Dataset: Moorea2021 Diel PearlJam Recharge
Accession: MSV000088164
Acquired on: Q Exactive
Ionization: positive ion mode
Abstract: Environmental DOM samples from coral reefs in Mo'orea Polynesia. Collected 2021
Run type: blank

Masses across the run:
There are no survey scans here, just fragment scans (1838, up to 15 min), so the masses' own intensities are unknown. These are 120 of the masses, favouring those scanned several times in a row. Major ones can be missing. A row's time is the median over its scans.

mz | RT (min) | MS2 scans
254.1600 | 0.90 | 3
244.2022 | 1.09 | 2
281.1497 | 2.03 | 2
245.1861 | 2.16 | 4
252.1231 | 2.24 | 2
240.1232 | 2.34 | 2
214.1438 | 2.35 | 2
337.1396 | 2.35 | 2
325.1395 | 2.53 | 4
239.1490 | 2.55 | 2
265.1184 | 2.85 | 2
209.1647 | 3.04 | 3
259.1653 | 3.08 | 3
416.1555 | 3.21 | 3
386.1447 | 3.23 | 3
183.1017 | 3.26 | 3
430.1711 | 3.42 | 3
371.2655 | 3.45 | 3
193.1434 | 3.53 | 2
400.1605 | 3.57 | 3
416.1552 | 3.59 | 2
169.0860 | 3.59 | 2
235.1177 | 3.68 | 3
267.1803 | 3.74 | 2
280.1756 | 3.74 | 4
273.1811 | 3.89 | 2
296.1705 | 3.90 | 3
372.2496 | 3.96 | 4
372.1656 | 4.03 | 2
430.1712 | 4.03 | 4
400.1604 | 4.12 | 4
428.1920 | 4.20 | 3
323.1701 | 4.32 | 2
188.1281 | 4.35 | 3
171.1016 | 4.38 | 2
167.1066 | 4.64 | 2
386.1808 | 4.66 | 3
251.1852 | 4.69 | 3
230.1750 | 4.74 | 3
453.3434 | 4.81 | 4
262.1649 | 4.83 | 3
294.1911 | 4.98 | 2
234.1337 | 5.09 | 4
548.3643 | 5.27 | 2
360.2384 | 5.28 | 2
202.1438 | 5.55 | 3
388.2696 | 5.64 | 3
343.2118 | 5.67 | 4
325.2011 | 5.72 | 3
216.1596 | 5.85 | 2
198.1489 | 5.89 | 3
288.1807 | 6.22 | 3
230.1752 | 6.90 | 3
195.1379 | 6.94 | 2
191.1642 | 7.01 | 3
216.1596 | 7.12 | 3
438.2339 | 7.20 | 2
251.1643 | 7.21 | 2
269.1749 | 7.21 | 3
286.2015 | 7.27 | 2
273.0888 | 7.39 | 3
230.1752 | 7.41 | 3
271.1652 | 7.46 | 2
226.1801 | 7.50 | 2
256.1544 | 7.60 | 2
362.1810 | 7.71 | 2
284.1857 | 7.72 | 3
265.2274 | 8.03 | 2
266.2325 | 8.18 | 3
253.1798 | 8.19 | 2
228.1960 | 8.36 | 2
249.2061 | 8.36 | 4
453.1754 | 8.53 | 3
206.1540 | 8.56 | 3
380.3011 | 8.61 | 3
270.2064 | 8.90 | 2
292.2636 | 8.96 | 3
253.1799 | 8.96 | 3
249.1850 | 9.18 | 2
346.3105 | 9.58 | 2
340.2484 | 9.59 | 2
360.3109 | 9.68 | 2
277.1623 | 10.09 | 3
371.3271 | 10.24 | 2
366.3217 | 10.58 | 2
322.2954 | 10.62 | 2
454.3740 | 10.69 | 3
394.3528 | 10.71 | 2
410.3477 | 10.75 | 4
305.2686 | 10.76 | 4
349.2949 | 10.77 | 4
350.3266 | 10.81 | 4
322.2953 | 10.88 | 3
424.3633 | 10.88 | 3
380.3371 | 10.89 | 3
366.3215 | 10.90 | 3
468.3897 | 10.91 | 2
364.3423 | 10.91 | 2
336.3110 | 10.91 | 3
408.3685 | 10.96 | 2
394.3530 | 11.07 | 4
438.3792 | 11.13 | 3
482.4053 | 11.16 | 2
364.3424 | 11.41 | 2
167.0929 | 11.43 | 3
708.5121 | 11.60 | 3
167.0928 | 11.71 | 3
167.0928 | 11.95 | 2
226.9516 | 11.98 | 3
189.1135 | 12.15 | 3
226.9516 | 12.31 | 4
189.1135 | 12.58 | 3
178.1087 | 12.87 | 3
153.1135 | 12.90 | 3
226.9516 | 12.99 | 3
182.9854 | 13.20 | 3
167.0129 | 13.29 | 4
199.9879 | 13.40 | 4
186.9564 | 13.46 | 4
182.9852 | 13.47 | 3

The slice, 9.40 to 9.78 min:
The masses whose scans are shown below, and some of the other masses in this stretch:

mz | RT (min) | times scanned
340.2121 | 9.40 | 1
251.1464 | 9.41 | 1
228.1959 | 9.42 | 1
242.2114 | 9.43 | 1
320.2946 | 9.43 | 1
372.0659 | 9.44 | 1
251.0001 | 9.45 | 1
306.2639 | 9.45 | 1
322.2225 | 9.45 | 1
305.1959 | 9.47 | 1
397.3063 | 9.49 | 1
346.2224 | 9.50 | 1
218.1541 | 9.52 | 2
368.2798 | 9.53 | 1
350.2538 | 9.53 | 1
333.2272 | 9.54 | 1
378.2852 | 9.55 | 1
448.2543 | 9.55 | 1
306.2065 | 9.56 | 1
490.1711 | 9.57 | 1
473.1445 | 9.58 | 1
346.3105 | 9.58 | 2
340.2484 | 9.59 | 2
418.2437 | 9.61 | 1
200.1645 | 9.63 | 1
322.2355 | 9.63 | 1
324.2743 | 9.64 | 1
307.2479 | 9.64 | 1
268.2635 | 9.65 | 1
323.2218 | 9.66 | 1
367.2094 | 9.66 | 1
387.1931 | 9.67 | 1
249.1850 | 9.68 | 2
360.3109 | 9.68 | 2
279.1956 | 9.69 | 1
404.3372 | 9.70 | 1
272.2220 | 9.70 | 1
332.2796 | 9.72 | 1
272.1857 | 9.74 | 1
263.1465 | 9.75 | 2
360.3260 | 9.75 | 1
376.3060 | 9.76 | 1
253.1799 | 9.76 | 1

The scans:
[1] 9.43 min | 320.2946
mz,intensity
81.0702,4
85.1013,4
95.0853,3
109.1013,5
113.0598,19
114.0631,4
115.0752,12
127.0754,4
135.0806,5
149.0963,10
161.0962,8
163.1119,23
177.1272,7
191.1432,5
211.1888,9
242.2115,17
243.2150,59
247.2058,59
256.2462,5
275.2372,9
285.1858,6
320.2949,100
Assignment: Ion formula probably C21H38NO+. The call may need more than this one scan. Estimated probability 0.57.
Annotated peaks:
- 81.0702 C6H9+
- 85.1013 C6H13+
- 95.0853 C7H11+
- 109.1013 C8H13+
- 135.0806 C9H11O+ (C12H27N lost)
- 149.0963 C10H13O+ (C11H25N lost)
- 161.0962 C11H13O+
- 163.1119 C11H15O+ (C10H23N lost)
- 177.1272 C12H17O+ (C9H21N lost)
- 191.1432 C13H19O+ (C8H19N lost)
- 247.2058 C17H27O+ (C4H11N lost)
- 275.2372 C19H31O+ (C2H7N lost)
- 320.2949 C21H38NO+ precursor

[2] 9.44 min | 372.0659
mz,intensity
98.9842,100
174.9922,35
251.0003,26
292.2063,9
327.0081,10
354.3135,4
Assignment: Ion formula probably C11H26Cl3NO4P+. Estimated probability 0.54.
Annotated peaks:
- 327.0081 C9H19Cl3O4P+ (C2H7N lost)

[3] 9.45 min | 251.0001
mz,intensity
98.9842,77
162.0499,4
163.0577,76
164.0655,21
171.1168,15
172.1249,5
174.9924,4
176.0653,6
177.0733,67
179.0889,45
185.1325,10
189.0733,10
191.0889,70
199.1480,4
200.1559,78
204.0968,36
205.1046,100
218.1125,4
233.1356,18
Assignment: Ion formula probably C6H14Cl2O4P+. Some main peaks are unassigned, so the spectrum may be mixed.

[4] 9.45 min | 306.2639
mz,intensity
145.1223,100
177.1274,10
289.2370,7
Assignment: Ion formula probably C16H36NO4+. This scan alone may not settle the call. Estimated probability 0.76.
Annotated peaks:
- 145.1223 C8H17O2+ (C8H19NO2 lost)
- 289.2370 C16H33O4+ (NH3 lost)

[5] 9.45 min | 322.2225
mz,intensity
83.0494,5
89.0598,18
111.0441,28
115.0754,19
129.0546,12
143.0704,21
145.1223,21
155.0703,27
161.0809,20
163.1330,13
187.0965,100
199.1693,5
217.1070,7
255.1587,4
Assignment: The ion is C15H32NO6+. Estimated probability 1.00.
Annotated peaks:
- 83.0494 C5H7O+
- 89.0598 C4H9O2+
- 111.0441 C6H7O2+
- 115.0754 C6H11O2+
- 129.0546 C6H9O3+
- 143.0704 C7H11O3+
- 145.1223 C8H17O2+ (C7H15NO4 lost)
- 155.0703 C8H11O3+
- 161.0809 C7H13O4+ (C8H19NO2 lost)
- 163.1330 C8H19O3+ (C7H13NO3 lost)
- 199.1693 C12H23O2+ (C3H9NO4 lost)
- 255.1587 C14H23O4+

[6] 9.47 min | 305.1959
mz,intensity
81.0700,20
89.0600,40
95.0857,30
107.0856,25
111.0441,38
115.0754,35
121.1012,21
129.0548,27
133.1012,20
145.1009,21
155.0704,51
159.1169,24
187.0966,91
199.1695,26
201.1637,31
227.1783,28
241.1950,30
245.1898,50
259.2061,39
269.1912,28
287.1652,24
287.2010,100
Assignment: Ion C15H29O6+, likely [M+H]+ of C15H28O6; structure open. Estimated probability 0.99. Likely class: Fatty Acyls.
Annotated peaks:
- 81.0700 C6H9+
- 89.0600 C4H9O2+
- 95.0857 C7H11+
- 107.0856 C8H11+
- 111.0441 C6H7O2+
- 115.0754 C6H11O2+ (C9H18O4 lost)
- 121.1012 C9H13+
- 129.0548 C6H9O3+ (C9H20O3 lost)
- 133.1012 C10H13+
- 145.1009 C11H13+
- 155.0704 C8H11O3+
- 159.1169 C12H15+
- 187.0966 C9H15O4+ (C6H14O2 lost)
- 199.1695 C12H23O2+ (C3H6O4 lost)

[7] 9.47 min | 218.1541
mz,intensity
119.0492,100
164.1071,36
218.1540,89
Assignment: Ion C14H20NO+, likely [M+H]+ of C14H19NO; structure open. Estimated probability 0.98.
Annotated peaks:
- 119.0492 C8H7O+ (C6H13N lost)
- 164.1071 C10H14NO+ (C4H6 lost)
- 218.1540 C14H20NO+ precursor

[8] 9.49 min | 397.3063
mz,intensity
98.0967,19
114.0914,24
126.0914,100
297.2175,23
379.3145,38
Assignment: The ion is C22H41N2O4+. Estimated probability 0.91.
Annotated peaks:
- 98.0967 C6H12N+
- 114.0914 C6H12NO+
- 126.0914 C7H12NO+
- 297.2175 C16H29N2O3+ (C6H12O lost)

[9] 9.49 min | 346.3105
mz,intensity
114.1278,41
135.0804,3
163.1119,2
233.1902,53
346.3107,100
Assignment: Ion C23H40NO+, likely [M+H]+ of C23H39NO; structure open. Estimated probability 0.74.
Annotated peaks:
- 114.1278 C7H16N+
- 135.0804 C9H11O+
- 163.1119 C11H15O+ (C12H25N lost)
- 233.1902 C16H25O+ (C7H15N lost)
- 346.3107 C23H40NO+ precursor

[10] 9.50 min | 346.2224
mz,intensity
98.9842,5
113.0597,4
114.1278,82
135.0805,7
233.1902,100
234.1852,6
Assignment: The ion is C17H32NO6+. This scan alone may not settle the call. Estimated probability 0.92.
Annotated peaks:
- 113.0597 C6H9O2+
- 135.0805 C9H11O+
- 233.1902 C16H25O+
- 234.1852 C15H24NO+

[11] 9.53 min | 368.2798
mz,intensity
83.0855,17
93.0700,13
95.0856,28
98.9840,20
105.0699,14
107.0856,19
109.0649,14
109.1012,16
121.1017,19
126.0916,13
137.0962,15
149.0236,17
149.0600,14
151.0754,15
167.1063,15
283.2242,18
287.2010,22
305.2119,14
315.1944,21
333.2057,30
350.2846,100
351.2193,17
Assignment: Ion C21H38NO4+, likely [M+NH4]+ of C21H34O4; structure open. Estimated probability 0.74.
Annotated peaks:
- 83.0855 C6H11+
- 93.0700 C7H9+
- 95.0856 C7H11+
- 105.0699 C8H9+
- 107.0856 C8H11+
- 109.0649 C7H9O+
- 109.1012 C8H13+
- 121.1017 C9H13+
- 137.0962 C9H13O+
- 149.0236 C8H5O3+
- 149.0600 C9H9O2+
- 151.0754 C9H11O2+
- 167.1063 C10H15O2+
- 287.2010 C19H27O2+
- 305.2119 C19H29O3+

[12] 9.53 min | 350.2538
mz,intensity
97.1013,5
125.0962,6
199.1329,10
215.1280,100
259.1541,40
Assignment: The ion is C17H36NO6+. Some main peaks are unassigned, so the spectrum may be mixed.

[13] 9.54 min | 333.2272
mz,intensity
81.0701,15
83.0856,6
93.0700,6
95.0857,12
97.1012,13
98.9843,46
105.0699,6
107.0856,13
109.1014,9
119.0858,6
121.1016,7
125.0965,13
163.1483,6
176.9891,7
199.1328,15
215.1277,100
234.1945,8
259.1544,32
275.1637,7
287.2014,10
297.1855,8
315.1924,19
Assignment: Ion C17H33O6+, likely [M+H]+ of C17H32O6; structure open. Estimated probability 0.74.
Annotated peaks:
- 81.0701 C6H9+
- 83.0856 C6H11+
- 93.0700 C7H9+
- 95.0857 C7H11+
- 97.1012 C7H13+
- 105.0699 C8H9+
- 107.0856 C8H11+
- 109.1014 C8H13+
- 119.0858 C9H11+
- 121.1016 C9H13+
- 125.0965 C8H13O+
- 163.1483 C12H19+
- 199.1328 C11H19O3+ (C6H14O3 lost)
- 215.1277 C11H19O4+ (C6H14O2 lost)
- 259.1544 C13H23O5+ (C4H10O lost)

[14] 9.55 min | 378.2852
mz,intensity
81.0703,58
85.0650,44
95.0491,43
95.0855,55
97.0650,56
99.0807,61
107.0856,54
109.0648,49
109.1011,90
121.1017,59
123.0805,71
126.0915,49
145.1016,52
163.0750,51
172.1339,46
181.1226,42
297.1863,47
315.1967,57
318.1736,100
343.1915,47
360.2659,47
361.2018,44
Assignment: Ion formula probably C19H40NO6+. This ion alone may not settle the call. Estimated probability 0.72.
Annotated peaks:
- 81.0703 C6H9+
- 85.0650 C5H9O+
- 95.0491 C6H7O+
- 95.0855 C7H11+
- 97.0650 C6H9O+
- 99.0807 C6H11O+
- 107.0856 C8H11+
- 109.0648 C7H9O+
- 109.1011 C8H13+
- 121.1017 C9H13+
- 123.0805 C8H11O+
- 126.0915 C7H12NO+
- 145.1016 C11H13+
- 163.0750 C10H11O2+
- 172.1339 C9H18NO2+
- 181.1226 C11H17O2+

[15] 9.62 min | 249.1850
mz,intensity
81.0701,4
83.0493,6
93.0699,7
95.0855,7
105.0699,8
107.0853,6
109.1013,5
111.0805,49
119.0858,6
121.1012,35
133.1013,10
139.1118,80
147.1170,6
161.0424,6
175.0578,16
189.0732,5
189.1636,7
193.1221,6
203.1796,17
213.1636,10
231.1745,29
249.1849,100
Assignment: The ion is C16H25O2+. Estimated probability 1.00.
Annotated peaks:
- 81.0701 C6H9+ (C10H16O2 lost)
- 83.0493 C5H7O+ (C11H18O lost)
- 93.0699 C7H9+ (C9H16O2 lost)
- 95.0855 C7H11+ (C9H14O2 lost)
- 105.0699 C8H9+ (C8H16O2 lost)
- 107.0853 C8H11+ (C8H14O2 lost)
- 109.1013 C8H13+ (C8H12O2 lost)
- 111.0805 C7H11O+ (C9H14O lost)
- 119.0858 C9H11+ (C7H14O2 lost)
- 121.1012 C9H13+ (C7H12O2 lost)
- 133.1013 C10H13+ (C6H12O2 lost)
- 139.1118 C9H15O+ (C7H10O lost)
- 147.1170 C11H15+ (C5H10O2 lost)
- 189.1636 C14H21+ (C2H4O2 lost)
- 193.1221 C12H17O2+ (C4H8 lost)
- 203.1796 C15H23+ (CH2O2 lost)
- 213.1636 C16H21+ (2 H2O lost)
- 231.1745 C16H23O+ (H2O lost)
- 249.1849 C16H25O2+ precursor

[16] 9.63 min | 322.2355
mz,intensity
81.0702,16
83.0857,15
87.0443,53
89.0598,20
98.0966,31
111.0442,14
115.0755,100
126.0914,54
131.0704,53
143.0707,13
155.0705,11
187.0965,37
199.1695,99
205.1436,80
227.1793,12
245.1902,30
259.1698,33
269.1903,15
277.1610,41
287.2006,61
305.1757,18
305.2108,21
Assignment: Ion formula probably C17H33NNaO3+. This ion alone may not settle the call. Estimated probability 0.78.
Annotated peaks:
- 81.0702 C6H9+
- 83.0857 C6H11+
- 87.0443 C4H7O2+
- 98.0966 C6H12N+
- 111.0442 C6H7O2+
- 115.0755 C6H11O2+
- 126.0914 C7H12NO+ (C10H21NaO2 lost)
- 131.0704 C6H11O3+ (C11H22NNa lost)
- 143.0707 C7H11O3+ (C10H22NNa lost)
- 155.0705 C8H11O3+
- 199.1695 C12H23O2+ (C5H10NNaO lost)
- 227.1793 C17H23+
- 245.1902 C17H25O+

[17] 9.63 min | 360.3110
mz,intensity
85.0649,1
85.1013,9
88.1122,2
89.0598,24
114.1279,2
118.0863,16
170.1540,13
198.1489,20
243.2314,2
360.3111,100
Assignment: Ion formula probably C20H42NO4+. Estimated probability 0.70.
Annotated peaks:
- 85.0649 C5H9O+
- 85.1013 C6H13+
- 88.1122 C5H14N+
- 114.1279 C7H16N+
- 118.0863 C5H12NO2+
- 170.1540 C10H20NO+ (C10H22O3 lost)
- 198.1489 C11H20NO2+
- 243.2314 C15H31O2+ (C5H11NO2 lost)
- 360.3111 C20H42NO4+ precursor

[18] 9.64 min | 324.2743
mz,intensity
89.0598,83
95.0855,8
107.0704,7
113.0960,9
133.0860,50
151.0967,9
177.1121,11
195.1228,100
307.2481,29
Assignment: Precursor loses NH3 to 307.2481. Fragments with one fitting formula: 151.0967 C6H15O4+, 113.0960 C7H13O+, 107.0704 C4H11O3+, 95.0855 C7H11+, 89.0598 C4H9O2+. Often a marker: 89.0598 (polyethylene glycol unit); isomers are possible. No formula scored well. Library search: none.

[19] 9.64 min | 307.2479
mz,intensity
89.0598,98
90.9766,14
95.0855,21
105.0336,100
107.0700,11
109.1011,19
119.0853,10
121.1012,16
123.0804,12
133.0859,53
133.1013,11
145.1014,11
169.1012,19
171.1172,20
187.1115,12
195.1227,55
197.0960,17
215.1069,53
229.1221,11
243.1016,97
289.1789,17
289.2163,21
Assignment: Ion C16H35O5+, likely [M+H]+ of C16H34O5; structure open.

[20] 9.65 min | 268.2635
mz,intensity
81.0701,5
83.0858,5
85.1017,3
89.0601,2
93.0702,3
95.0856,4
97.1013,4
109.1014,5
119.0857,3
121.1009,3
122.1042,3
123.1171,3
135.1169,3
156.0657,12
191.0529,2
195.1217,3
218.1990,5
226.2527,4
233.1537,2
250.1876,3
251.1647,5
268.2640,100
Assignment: Ion formula probably C17H34NO+. This scan alone may not settle the call.

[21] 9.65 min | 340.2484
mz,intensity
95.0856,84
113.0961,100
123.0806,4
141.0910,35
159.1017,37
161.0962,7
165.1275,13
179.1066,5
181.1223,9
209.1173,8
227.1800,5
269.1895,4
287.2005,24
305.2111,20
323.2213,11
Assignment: Ion C19H34NO4+, likely [M+NH4]+ of C19H30O4; structure open. Estimated probability 0.99.
Annotated peaks:
- 95.0856 C7H11+
- 113.0961 C7H13O+
- 123.0806 C8H11O+
- 141.0910 C8H13O2+ (C11H21NO2 lost)
- 159.1017 C8H15O3+ (C11H19NO lost)
- 161.0962 C11H13O+
- 165.1275 C11H17O+ (C8H17NO3 lost)
- 179.1066 C11H15O2+ (C8H19NO2 lost)
- 181.1223 C11H17O2+ (C8H17NO2 lost)
- 209.1173 C12H17O3+ (C7H17NO lost)
- 227.1800 C17H23+
- 269.1895 C19H25O+
- 287.2005 C19H27O2+ (2 H2O + NH3 lost)
- 305.2111 C19H29O3+ (H2O + NH3 lost)
- 323.2213 C19H31O4+ (NH3 lost)

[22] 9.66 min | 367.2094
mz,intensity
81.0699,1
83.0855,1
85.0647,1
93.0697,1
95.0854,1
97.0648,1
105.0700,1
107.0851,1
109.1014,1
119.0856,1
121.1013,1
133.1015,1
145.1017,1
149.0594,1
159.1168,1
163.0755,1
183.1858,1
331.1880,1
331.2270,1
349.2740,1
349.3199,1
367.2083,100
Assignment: Ion C18H32NaO6+, likely [M+Na]+ of C18H32O6; structure open. This ion alone may not settle the call. Estimated probability 0.92.
Annotated peaks:
- 81.0699 C6H9+
- 83.0855 C6H11+
- 85.0647 C5H9O+
- 93.0697 C7H9+
- 95.0854 C7H11+
- 97.0648 C6H9O+
- 105.0700 C8H9+
- 107.0851 C8H11+
- 109.1014 C8H13+
- 119.0856 C9H11+
- 121.1013 C9H13+
- 133.1015 C10H13+
- 145.1017 C11H13+
- 149.0594 C9H9O2+
- 159.1168 C12H15+
- 163.0755 C10H11O2+
- 367.2083 C18H32NaO6+ precursor

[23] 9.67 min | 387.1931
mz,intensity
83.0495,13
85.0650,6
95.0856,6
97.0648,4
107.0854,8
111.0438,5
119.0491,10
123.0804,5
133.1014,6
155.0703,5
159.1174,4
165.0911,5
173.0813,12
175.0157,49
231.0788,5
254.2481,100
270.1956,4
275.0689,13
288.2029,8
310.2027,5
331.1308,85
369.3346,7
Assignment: Ion formula probably C21H27N2O5+.

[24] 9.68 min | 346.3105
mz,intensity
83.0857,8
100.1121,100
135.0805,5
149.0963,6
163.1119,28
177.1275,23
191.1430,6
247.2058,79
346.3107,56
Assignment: Ion C23H40NO+, likely [M+H]+ of C23H39NO; structure open. Estimated probability 0.93.
Annotated peaks:
- 83.0857 C6H11+
- 100.1121 C6H14N+
- 135.0805 C9H11O+
- 149.0963 C10H13O+ (C13H27N lost)
- 163.1119 C11H15O+ (C12H25N lost)
- 177.1275 C12H17O+ (C11H23N lost)
- 191.1430 C13H19O+ (C10H21N lost)
- 247.2058 C17H27O+ (C6H13N lost)
- 346.3107 C23H40NO+ precursor

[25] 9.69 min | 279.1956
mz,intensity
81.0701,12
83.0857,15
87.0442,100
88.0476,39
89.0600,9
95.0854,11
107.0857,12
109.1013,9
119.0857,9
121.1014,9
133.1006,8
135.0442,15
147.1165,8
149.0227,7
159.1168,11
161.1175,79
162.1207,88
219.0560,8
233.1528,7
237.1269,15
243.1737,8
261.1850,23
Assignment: Ion C17H27O3+, likely [M+H]+ of C17H26O3; structure open. Estimated probability 0.86.
Annotated peaks:
- 81.0701 C6H9+ (C11H18O3 lost)
- 83.0857 C6H11+ (C11H16O3 lost)
- 87.0442 C4H7O2+ (C13H20O lost)
- 95.0854 C7H11+ (C10H16O3 lost)
- 107.0857 C8H11+ (C9H16O3 lost)
- 109.1013 C8H13+ (C9H14O3 lost)
- 119.0857 C9H11+ (C8H16O3 lost)
- 121.1014 C9H13+ (C8H14O3 lost)
- 133.1006 C10H13+ (C7H14O3 lost)
- 135.0442 C8H7O2+ (C9H20O lost)
- 147.1165 C11H15+ (C6H12O3 lost)
- 159.1168 C12H15+ (C5H12O3 lost)
- 161.1175 C8H17O3+ (C9H10 lost)
- 233.1528 C15H21O2+ (C2H6O lost)
- 243.1737 C17H23O+ (2 H2O lost)
- 261.1850 C17H25O2+ (H2O lost)

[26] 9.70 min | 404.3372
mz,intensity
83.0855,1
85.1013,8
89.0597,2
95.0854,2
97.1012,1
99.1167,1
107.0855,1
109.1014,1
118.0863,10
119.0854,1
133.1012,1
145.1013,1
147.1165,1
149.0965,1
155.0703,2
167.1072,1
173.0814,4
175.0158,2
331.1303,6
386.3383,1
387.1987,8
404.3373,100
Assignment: Fragments with one fitting formula: 173.0814 C8H13O4+, 167.1072 C10H15O2+, 155.0703 C8H11O3+, 149.0965 C10H13O+, 147.1165 C11H15+, 145.1013 C11H13+, 133.1012 C10H13+, 119.0854 C9H11+, 118.0863 C5H12NO2+, 109.1014 C8H13+, 107.0855 C8H11+, 99.1167 C7H15+, 97.1012 C7H13+, 95.0854 C7H11+, 89.0597 C4H9O2+, 85.1013 C6H13+, 83.0855 C6H11+. Often a marker: 89.0597 (polyethylene glycol unit); isomers are possible. No formula scored well. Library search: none.

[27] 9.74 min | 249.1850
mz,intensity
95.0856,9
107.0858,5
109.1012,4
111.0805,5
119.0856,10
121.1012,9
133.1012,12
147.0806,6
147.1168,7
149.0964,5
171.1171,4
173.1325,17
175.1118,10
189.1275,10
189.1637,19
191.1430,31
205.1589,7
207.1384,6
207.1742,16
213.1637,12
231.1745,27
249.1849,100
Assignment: The ion is C16H25O2+. Estimated probability 1.00.
Annotated peaks:
- 95.0856 C7H11+ (C9H14O2 lost)
- 107.0858 C8H11+ (C8H14O2 lost)
- 109.1012 C8H13+ (C8H12O2 lost)
- 111.0805 C7H11O+ (C9H14O lost)
- 119.0856 C9H11+ (C7H14O2 lost)
- 121.1012 C9H13+ (C7H12O2 lost)
- 133.1012 C10H13+ (C6H12O2 lost)
- 147.0806 C10H11O+ (C6H14O lost)
- 147.1168 C11H15+ (C5H10O2 lost)
- 149.0964 C10H13O+ (C6H12O lost)
- 171.1171 C13H15+
- 173.1325 C13H17+ (C3H8O2 lost)
- 175.1118 C12H15O+ (C4H10O lost)
- 189.1275 C13H17O+ (C3H8O lost)
- 189.1637 C14H21+ (C2H4O2 lost)
- 191.1430 C13H19O+ (C3H6O lost)
- 205.1589 C14H21O+ (C2H4O lost)
- 207.1384 C13H19O2+ (C3H6 lost)
- 207.1742 C14H23O+ (C2H2O lost)
- 213.1637 C16H21+ (2 H2O lost)
- 231.1745 C16H23O+ (H2O lost)
- 249.1849 C16H25O2+ precursor

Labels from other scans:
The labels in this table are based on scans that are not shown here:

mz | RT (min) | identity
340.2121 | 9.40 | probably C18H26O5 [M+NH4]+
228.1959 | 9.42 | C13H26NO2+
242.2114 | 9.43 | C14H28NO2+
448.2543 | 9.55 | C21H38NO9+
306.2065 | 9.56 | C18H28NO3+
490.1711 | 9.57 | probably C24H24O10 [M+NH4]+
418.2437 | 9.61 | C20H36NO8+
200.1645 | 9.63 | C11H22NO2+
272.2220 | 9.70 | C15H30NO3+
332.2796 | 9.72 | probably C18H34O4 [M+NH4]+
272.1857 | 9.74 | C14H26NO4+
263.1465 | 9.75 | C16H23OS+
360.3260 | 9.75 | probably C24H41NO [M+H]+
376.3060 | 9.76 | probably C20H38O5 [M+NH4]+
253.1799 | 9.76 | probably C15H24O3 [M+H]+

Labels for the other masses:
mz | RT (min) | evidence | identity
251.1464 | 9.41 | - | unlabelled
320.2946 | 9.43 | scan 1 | tentatively C21H38NO+
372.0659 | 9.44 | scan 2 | tentatively C11H26Cl3NO4P+
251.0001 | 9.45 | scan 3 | tentatively C6H14Cl2O4P+ (the spectrum may be mixed)
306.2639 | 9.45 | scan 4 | tentatively C16H36NO4+
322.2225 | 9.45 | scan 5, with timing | probably [M+NH4]+ of the molecule that gives 305.1959 (C15H28O6)
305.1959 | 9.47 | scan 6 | probably C15H28O6 [M+H]+
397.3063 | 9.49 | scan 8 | C22H41N2O4+
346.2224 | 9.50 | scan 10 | probably C17H32NO6+
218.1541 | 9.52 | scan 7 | probably C14H19NO [M+H]+
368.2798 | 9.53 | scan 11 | probably C21H34O4 [M+NH4]+
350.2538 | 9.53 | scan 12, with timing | probably [M+NH4]+ of the molecule that gives 333.2272 (C17H32O6)
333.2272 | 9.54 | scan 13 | probably C17H32O6 [M+H]+
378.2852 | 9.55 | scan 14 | tentatively C19H40NO6+
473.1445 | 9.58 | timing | probably [M+H]+ of the molecule that gives 490.1711 (C24H24O10)
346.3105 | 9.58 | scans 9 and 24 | probably C23H39NO [M+H]+
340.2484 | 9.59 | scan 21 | probably C19H30O4 [M+NH4]+
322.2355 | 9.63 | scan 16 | tentatively C17H33NNaO3+
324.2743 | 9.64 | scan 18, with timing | probably [M+NH4]+ of the molecule that gives 307.2479 (C16H34O5)
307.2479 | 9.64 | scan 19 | probably C16H34O5 [M+H]+
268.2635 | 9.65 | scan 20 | tentatively C17H34NO+
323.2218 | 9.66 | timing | probably [M+H]+ of the molecule that gives 340.2484 (C19H30O4)
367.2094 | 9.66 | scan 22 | probably C18H32O6 [M+Na]+
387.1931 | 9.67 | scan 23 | tentatively C21H27N2O5+
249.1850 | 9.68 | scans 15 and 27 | C16H25O2+
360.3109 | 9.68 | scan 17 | tentatively C20H42NO4+
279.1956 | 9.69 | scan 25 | probably C17H26O3 [M+H]+
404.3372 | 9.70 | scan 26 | unlabelled

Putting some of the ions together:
- At 9.47 min, 2 masses probably come from one molecule, C15H28O6: 305.1959 [M+H]+ and 322.2225 [M+NH4]+.
- At 9.54 min, 2 masses probably come from one molecule, C17H32O6: 333.2272 [M+H]+ and 350.2538 [M+NH4]+.
- At 9.57 min, 2 masses probably come from one molecule, C24H24O10: 490.1711 [M+NH4]+ and 473.1445 [M+H]+.
- At 9.59 min, 2 masses probably come from one molecule, C19H30O4: 340.2484 [M+NH4]+ and 323.2218 [M+H]+.
- At 9.64 min, 2 masses probably come from one molecule, C16H34O5: 307.2479 [M+H]+ and 324.2743 [M+NH4]+.